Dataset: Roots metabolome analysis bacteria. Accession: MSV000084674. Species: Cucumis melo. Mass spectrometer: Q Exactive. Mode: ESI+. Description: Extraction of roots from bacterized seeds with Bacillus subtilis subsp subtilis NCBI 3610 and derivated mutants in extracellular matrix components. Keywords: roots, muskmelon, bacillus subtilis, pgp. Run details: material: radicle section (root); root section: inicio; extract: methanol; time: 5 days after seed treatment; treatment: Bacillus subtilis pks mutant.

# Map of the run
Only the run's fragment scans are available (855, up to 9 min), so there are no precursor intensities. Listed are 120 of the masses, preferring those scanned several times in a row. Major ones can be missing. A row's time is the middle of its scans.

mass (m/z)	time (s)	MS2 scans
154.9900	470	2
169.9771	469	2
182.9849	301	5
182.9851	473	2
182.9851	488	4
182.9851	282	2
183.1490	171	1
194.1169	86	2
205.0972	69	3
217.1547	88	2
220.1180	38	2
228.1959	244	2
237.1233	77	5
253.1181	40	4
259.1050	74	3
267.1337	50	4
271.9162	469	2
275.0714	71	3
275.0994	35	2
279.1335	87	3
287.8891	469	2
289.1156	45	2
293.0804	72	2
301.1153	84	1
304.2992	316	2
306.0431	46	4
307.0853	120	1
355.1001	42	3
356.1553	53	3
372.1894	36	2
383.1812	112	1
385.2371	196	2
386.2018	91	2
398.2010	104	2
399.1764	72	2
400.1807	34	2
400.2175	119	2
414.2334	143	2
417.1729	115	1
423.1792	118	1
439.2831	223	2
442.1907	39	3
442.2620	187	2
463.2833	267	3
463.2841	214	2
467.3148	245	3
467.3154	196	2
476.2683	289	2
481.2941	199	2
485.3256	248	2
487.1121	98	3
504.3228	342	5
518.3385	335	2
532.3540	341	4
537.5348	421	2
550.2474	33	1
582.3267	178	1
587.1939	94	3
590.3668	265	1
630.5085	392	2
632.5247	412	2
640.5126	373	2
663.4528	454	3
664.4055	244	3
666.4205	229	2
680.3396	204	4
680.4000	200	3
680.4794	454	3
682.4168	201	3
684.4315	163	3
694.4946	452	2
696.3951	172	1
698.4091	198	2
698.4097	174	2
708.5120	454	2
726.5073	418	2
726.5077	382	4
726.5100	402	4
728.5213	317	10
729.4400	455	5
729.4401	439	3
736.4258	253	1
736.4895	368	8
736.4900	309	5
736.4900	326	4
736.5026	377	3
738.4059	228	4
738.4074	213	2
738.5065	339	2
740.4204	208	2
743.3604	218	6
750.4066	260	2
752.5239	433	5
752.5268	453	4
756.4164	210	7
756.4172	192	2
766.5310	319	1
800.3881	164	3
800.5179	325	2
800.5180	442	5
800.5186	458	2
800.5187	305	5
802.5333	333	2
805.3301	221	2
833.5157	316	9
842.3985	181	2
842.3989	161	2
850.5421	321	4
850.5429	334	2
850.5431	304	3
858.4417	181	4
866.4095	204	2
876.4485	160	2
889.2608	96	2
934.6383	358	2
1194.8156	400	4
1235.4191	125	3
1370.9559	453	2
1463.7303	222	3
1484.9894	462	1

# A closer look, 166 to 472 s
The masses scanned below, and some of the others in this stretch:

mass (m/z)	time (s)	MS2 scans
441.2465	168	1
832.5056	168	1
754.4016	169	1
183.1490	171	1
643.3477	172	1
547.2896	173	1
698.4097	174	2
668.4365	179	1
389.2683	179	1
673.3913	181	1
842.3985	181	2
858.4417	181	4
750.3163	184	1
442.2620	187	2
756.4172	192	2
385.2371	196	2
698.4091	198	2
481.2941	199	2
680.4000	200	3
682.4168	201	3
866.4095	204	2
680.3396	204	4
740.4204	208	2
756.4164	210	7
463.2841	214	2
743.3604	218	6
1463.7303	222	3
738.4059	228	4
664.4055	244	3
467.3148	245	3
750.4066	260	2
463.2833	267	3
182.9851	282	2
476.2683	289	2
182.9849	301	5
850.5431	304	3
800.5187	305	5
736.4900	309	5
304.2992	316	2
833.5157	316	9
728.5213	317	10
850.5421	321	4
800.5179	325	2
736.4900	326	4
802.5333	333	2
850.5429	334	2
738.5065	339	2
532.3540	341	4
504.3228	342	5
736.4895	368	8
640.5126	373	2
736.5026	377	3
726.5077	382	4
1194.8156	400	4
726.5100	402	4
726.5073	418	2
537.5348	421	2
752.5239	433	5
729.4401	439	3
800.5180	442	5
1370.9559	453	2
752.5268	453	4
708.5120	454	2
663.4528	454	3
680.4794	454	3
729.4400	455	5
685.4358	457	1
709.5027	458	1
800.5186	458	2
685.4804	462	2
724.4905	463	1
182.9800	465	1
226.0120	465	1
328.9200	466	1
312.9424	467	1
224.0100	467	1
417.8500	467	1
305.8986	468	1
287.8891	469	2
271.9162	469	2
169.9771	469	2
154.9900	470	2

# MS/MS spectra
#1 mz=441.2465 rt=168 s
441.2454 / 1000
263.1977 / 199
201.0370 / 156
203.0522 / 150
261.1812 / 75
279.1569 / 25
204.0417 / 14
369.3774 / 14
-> Fragment formulas: 263.1977 C15H28NaO2+, 261.1812 C15H26NaO2+, 203.0522 C6H12NaO6+, 201.0370 C6H10NaO6+. Likely formula C21H38O8 ([M+Na]+, ion C21H38NaO8+).

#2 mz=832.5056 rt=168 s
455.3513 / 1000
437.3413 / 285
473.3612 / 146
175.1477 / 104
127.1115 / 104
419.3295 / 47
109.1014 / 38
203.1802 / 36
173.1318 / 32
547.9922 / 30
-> Likely formula C42H70O15 ([M+NH4]+, ion C42H74NO15+). Class: Steroids and steroid derivatives.

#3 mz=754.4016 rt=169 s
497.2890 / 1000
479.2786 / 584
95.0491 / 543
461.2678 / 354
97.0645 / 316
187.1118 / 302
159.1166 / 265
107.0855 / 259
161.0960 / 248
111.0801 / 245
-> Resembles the [M+NH4]+ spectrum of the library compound (CC(=O)OC(C)(C)C=CC(=O)C(C)(O)C1C(O)CC2(C)C3CC=C4C(C=C(OC5OC(CO)C(O)C(O)C5O)C(=O)C4(C)C)C3(C)C(=O)CC12C, m/z 736.3903); the precursor differs by +H2O. That gives C38H60NO14+. The scaffold is a hypothesis.

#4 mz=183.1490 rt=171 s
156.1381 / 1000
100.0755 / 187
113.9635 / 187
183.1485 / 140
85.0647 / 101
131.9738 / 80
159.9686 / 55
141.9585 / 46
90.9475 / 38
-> Likely formula C10H18N2O ([M+H]+, ion C10H19N2O+).

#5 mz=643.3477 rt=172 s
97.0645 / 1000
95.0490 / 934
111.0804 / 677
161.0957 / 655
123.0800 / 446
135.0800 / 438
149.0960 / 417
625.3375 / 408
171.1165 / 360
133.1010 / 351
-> Composition C36H51O10+; not identified further. Class: Steroids and steroid derivatives.

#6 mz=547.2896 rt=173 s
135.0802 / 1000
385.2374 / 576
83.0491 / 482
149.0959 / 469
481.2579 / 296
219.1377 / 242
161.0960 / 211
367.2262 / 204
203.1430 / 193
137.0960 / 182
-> Composition C30H43O9+; not identified further. Class: Steroids and steroid derivatives.

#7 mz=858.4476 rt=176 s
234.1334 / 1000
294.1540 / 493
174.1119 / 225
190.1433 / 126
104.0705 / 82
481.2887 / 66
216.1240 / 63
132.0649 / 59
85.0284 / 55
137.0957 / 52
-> Composition C42H68NO17+; not identified further. Class: Steroids and steroid derivatives.

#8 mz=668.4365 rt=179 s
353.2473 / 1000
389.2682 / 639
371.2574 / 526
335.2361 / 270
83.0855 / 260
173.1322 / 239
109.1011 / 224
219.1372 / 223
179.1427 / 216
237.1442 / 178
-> Likely formula C36H58O10 ([M+NH4]+, ion C36H62NO10+). Class: Steroids and steroid derivatives.

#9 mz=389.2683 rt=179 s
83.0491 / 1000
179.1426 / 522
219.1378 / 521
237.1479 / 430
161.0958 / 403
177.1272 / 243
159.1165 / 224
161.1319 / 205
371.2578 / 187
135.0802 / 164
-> Fragment formulas: 237.1479 C14H21O3+, 219.1378 C14H19O2+, 179.1426 C12H19O+, 177.1272 C12H17O+, 161.0958 C11H13O+, 83.0491 C5H7O+. Composition C24H37O4+; not identified further.

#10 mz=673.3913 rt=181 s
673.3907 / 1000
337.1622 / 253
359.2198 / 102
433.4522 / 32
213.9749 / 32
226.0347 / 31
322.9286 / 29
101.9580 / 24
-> Comes out with scan 8, and together they fit one molecule, C36H58O10, as [M+NH4]+ there and [M+Na]+ here. The ion is then C36H58NaO10+.

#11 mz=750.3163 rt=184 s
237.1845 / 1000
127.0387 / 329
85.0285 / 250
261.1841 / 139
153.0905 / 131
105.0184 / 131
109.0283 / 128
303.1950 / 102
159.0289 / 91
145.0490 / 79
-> Likely formula C33H48O18 ([M+NH4]+, ion C33H52NO18+).

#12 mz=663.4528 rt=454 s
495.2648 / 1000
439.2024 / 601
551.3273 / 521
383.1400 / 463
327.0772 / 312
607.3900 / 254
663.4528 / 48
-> Mass differences fit C4H8 to 607.3900. Formula candidates: C42H64O4P+, score 0.61. The first would be C42H63O4P as [M+H]+. If C42H64O4P+: assigned product ions: 551.3273 C34H48O4P+, 495.2648 C30H40O4P+, 439.2024 C26H32O4P+. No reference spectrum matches.

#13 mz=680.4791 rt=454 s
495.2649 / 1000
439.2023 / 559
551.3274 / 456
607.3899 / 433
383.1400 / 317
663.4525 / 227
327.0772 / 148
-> Mass differences fit NH3 to 663.4525. Assigned product ions: 663.4525 C42H64O4P+, 607.3899 C38H56O4P+, 551.3274 C34H48O4P+, 495.2649 C30H40O4P+, 439.2023 C26H32O4P+, 383.1400 C22H24O4P+. [M+NH4]+ of C42H63O4P, probably Tris(2,4-di-tert-butylphenyl)phosphate, CC(C)(C)c1ccc(OP(=O)(Oc2ccc(C(C)(C)C)cc2C(C)(C)C)Oc2ccc(C(C)(C)C)cc2C(C)(C)C)c(C(C)(C)C)c1. Class: Organic phosphoric acids and derivatives.
Candidates for C42H63O4P [M+NH4]+, with the chance of each: Tris(2,4-di-tert-butylphenyl)phosphate, CC(C)(C)c1ccc(OP(=O)(Oc2ccc(C(C)(C)C)cc2C(C)(C)C)Oc2ccc(C(C)(C)C)cc2C(C)(C)C)c(C(C)(C)C)c1, p=0.84; none of these, p=0.16

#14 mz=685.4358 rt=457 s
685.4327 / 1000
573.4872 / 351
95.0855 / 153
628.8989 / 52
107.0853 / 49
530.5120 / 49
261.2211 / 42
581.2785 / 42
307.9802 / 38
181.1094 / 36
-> Appears at about the same time as scan 13, and the two masses fit one molecule, C42H63O4P, as [M+NH4]+ there and [M+Na]+ here. So this ion is probably C42H63NaO4P+.

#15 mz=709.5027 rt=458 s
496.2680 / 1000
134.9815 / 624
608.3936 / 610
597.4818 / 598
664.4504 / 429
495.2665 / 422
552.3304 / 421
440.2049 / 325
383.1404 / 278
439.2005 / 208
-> No formula scored well. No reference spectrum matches.

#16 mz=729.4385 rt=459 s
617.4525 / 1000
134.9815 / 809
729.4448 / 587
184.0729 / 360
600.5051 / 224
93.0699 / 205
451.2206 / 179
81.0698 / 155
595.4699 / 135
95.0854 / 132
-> By mass alone: 95.0854 C7H11+, 93.0699 C7H9+, 81.0698 C6H9+. No formula scored well. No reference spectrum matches.

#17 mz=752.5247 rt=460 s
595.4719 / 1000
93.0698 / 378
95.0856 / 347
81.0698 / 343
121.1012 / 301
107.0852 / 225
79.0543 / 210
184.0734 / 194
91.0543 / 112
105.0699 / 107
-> [M+NH4]+ of C42H71O8P; a weak lead is CCC=CCC=CCC=CCC=CCCCCC(=O)OC(COC(=O)CCCCCCCC=CCC=CCCCCCC)COP(=O)(O)OCC or something close to it.

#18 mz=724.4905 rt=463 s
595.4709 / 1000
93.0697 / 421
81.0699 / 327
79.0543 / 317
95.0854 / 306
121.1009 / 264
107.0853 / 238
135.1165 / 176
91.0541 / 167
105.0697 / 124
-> Tentative composition C38H72NNaO8P+. This ion alone may not settle the call.

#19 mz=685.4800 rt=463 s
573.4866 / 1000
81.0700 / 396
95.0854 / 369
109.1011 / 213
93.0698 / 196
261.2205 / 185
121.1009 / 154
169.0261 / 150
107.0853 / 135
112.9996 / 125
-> [M+H]+ of C38H69O8P; a weak lead is CCC=CCC=CCC=CCCCCCCCC(=O)OC(COC(=O)CCCCCCCCCCCCCCC)COP(=O)(O)OC or something close to it. Class: Glycerophospholipids.

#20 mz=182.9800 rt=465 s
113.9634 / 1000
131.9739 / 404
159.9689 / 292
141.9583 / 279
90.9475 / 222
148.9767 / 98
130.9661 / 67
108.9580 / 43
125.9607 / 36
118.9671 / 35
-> Likely inorganic or metal-containing ion.

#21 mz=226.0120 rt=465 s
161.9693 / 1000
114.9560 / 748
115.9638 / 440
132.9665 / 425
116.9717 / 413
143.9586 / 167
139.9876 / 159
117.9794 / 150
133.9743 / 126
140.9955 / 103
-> Likely inorganic or metal-containing ion.

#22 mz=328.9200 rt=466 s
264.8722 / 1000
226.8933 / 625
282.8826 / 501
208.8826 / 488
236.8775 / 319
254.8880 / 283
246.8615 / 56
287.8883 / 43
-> Likely inorganic or metal-containing ion.

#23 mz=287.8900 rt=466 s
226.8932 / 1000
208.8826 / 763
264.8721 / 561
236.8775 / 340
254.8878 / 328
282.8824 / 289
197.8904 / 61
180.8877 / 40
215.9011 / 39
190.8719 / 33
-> Likely inorganic or metal-containing ion.

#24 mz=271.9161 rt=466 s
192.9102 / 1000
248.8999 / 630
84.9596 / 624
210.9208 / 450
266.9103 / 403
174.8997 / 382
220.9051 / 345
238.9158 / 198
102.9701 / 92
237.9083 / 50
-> Likely inorganic or metal-containing ion.

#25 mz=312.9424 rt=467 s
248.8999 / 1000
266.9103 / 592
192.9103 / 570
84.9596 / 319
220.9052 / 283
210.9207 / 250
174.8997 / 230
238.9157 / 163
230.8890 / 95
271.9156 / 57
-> Likely inorganic or metal-containing ion.

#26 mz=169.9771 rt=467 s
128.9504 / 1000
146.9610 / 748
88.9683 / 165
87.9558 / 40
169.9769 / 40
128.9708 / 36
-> Likely inorganic or metal-containing ion.

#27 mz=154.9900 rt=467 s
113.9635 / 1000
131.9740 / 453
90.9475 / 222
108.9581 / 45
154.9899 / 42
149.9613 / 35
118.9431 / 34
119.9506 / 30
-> Likely inorganic or metal-containing ion.

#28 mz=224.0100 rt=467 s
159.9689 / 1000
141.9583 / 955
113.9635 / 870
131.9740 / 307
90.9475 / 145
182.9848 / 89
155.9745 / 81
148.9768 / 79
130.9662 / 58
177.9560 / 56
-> Likely inorganic or metal-containing ion.

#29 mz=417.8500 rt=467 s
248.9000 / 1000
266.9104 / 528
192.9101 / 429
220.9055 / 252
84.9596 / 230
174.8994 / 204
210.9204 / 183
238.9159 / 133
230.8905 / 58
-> Likely inorganic or metal-containing ion.

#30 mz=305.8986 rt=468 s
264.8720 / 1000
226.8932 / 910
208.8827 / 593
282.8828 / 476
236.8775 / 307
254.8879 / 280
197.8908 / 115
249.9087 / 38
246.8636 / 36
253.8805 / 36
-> Likely inorganic or metal-containing ion.

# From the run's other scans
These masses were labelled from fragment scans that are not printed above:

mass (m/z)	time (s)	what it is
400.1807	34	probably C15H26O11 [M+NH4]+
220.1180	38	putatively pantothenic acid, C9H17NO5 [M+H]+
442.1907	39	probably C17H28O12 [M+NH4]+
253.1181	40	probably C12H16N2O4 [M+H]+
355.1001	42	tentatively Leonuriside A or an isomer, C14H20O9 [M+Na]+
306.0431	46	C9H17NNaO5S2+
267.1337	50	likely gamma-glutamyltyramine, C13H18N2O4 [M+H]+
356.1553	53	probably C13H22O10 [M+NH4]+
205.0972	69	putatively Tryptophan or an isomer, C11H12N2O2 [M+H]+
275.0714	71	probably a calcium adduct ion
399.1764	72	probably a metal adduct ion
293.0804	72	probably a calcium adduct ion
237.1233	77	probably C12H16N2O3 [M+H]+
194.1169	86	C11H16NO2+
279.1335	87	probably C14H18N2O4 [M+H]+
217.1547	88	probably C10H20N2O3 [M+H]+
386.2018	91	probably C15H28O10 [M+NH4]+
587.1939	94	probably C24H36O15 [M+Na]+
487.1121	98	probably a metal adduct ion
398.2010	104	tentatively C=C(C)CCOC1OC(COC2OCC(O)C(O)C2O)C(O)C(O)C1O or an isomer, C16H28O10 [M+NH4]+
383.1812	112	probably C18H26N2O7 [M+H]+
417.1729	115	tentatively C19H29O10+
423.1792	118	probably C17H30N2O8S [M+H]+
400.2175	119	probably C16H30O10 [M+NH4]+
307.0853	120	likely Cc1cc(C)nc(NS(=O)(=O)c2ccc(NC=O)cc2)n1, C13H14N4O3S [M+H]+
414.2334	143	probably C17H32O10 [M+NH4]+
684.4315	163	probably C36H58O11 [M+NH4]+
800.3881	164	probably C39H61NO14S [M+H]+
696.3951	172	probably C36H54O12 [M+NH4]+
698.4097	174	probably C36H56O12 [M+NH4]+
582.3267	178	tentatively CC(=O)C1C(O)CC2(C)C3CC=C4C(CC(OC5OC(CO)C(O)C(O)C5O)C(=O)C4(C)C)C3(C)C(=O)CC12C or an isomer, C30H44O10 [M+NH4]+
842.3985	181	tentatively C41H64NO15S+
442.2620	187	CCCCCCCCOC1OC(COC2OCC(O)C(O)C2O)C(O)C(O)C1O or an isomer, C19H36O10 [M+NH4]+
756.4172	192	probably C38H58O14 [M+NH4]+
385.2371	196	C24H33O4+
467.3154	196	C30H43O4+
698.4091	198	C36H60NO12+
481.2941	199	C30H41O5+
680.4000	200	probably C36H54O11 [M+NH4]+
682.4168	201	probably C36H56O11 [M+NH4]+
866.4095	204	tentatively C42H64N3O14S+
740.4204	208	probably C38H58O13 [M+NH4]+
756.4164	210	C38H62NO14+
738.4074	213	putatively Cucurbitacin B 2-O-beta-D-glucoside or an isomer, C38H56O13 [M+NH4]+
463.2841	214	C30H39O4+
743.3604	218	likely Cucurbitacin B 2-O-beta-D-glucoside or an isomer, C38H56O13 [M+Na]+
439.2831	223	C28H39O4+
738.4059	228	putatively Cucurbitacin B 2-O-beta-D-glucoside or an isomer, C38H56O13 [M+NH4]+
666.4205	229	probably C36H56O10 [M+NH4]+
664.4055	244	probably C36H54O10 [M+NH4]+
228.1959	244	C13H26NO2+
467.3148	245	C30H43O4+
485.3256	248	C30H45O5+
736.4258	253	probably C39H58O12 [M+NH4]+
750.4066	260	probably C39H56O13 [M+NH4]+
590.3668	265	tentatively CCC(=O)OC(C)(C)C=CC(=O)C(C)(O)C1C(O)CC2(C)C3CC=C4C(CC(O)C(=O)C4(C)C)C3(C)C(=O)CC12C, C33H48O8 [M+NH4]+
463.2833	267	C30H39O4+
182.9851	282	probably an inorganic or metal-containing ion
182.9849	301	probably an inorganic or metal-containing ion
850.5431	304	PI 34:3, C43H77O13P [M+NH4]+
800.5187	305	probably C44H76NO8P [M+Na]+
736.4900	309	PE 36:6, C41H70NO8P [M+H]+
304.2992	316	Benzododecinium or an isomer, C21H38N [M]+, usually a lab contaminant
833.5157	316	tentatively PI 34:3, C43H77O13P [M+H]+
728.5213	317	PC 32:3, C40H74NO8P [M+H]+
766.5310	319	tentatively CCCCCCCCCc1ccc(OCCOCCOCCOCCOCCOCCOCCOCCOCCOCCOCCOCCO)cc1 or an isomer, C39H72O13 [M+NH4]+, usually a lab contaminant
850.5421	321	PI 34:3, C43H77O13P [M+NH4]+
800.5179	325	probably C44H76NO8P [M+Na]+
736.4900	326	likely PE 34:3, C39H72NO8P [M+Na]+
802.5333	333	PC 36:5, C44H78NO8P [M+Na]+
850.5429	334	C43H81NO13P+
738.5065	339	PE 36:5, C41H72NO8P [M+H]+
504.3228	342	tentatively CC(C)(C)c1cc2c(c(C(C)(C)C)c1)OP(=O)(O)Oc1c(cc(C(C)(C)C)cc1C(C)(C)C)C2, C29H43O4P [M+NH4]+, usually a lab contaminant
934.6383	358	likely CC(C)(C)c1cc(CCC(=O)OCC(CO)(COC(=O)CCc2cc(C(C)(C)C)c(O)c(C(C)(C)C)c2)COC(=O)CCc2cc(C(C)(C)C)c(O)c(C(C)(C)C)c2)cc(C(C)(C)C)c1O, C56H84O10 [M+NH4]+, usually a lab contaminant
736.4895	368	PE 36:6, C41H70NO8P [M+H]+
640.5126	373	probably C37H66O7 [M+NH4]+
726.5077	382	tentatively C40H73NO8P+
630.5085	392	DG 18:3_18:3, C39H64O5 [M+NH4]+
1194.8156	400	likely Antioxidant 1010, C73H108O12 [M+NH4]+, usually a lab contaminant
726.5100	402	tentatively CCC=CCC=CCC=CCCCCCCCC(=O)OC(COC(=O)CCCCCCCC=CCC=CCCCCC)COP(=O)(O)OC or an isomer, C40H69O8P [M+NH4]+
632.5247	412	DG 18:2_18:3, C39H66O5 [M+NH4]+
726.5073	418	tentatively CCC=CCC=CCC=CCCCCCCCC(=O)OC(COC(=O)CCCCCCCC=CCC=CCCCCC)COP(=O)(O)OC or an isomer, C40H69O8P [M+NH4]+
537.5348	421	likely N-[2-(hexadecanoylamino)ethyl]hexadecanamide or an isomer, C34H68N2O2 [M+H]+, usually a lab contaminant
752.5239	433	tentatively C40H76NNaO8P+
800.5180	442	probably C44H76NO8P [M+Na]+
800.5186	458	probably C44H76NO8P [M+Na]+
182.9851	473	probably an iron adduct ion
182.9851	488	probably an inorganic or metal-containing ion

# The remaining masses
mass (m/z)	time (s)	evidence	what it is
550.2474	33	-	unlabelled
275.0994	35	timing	probably [M+Na]+ of the molecule that gives 253.1181 (C12H16N2O4)
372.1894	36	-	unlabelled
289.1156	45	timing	probably [M+Na]+ of the molecule that gives 267.1337 (likely gamma-glutamyltyramine)
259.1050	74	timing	probably [M+Na]+ of the molecule that gives 237.1233 (C12H16N2O3)
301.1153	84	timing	probably [M+Na]+ of the molecule that gives 279.1335 (C14H18N2O4)
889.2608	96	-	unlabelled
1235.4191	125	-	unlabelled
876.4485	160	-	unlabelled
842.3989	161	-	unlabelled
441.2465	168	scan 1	probably C21H38O8 [M+Na]+
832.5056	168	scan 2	probably C42H70O15 [M+NH4]+
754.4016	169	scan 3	C38H60NO14+
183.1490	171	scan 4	probably C10H18N2O [M+H]+
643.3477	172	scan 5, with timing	probably [M+H-2H2O]+ of the molecule that gives 696.3951 (C36H54O12)
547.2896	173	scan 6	C30H43O9+
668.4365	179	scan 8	probably C36H58O10 [M+NH4]+
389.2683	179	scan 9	C24H37O4+
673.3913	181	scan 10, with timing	probably [M+Na]+ of the molecule that gives 668.4365 (C36H58O10)
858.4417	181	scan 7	C42H68NO17+
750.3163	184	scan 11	probably C33H48O18 [M+NH4]+
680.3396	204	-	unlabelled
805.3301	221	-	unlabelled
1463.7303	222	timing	probably [2M+Na]+ of the molecule that gives 743.3604 (likely Cucurbitacin B 2-O-beta-D-glucoside or an isomer)
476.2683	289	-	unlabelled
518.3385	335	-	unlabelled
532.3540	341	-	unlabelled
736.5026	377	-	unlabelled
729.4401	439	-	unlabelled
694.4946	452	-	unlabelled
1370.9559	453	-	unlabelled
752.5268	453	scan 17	tentatively CCC=CCC=CCC=CCC=CCCCCC(=O)OC(COC(=O)CCCCCCCC=CCC=CCCCCCC)COP(=O)(O)OCC or an isomer, C42H71O8P [M+NH4]+
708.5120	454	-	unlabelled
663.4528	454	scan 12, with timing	probably [M+H]+ of the molecule that gives 680.4794 (likely Tris(2,4-di-tert-butylphenyl)phosphate), usually a lab contaminant
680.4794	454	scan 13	likely Tris(2,4-di-tert-butylphenyl)phosphate, C42H63O4P [M+NH4]+, usually a lab contaminant
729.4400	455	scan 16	unlabelled
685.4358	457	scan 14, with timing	probably [M+Na]+ of the molecule that gives 680.4794 (likely Tris(2,4-di-tert-butylphenyl)phosphate), usually a lab contaminant
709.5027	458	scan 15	unlabelled
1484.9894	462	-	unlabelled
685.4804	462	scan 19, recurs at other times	tentatively CCC=CCC=CCC=CCCCCCCCC(=O)OC(COC(=O)CCCCCCCCCCCCCCC)COP(=O)(O)OC or an isomer, C38H69O8P [M+H]+ (perhaps background, or a peak's tail)
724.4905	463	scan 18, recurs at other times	tentatively C38H72NNaO8P+ (perhaps background, or a peak's tail)
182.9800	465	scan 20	probably an inorganic or metal-containing ion
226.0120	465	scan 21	probably an inorganic or metal-containing ion
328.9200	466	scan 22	probably an inorganic or metal-containing ion
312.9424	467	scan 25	probably an inorganic or metal-containing ion
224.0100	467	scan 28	probably an inorganic or metal-containing ion
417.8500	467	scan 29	probably an inorganic or metal-containing ion
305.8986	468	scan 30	probably an inorganic or metal-containing ion
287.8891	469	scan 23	probably an inorganic or metal-containing ion
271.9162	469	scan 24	probably an inorganic or metal-containing ion
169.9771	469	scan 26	probably an inorganic or metal-containing ion
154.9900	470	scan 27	probably an inorganic or metal-containing ion

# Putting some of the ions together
- At 40 s, 2 masses probably come from one molecule, C12H16N2O4: 253.1181 [M+H]+ and 275.0994 [M+Na]+.
- At 50 s, 2 masses probably come from one molecule, likely gamma-glutamyltyramine (C13H18N2O4): 267.1337 [M+H]+ and 289.1156 [M+Na]+.
- At 77 s, 2 masses probably come from one molecule, C12H16N2O3: 237.1233 [M+H]+ and 259.1050 [M+Na]+.
- At 87 s, 2 masses probably come from one molecule, C14H18N2O4: 279.1335 [M+H]+ and 301.1153 [M+Na]+.
- At 172 s, 2 masses probably come from one molecule, C36H54O12: 696.3951 [M+NH4]+ and 643.3477 [M+H-2H2O]+.
- At 179 s, 2 masses probably come from one molecule, C36H58O10: 668.4365 [M+NH4]+ and 673.3913 [M+Na]+.
- At 218 s, 2 masses probably come from one molecule, likely Cucurbitacin B 2-O-beta-D-glucoside or an isomer (C38H56O13): 743.3604 [M+Na]+ and 1463.7303 [2M+Na]+.
- At 454 s, 3 masses probably come from one molecule, likely Tris(2,4-di-tert-butylphenyl)phosphate (C42H63O4P), usually a lab contaminant: 680.4794 [M+NH4]+, 663.4528 [M+H]+ and 685.4358 [M+Na]+.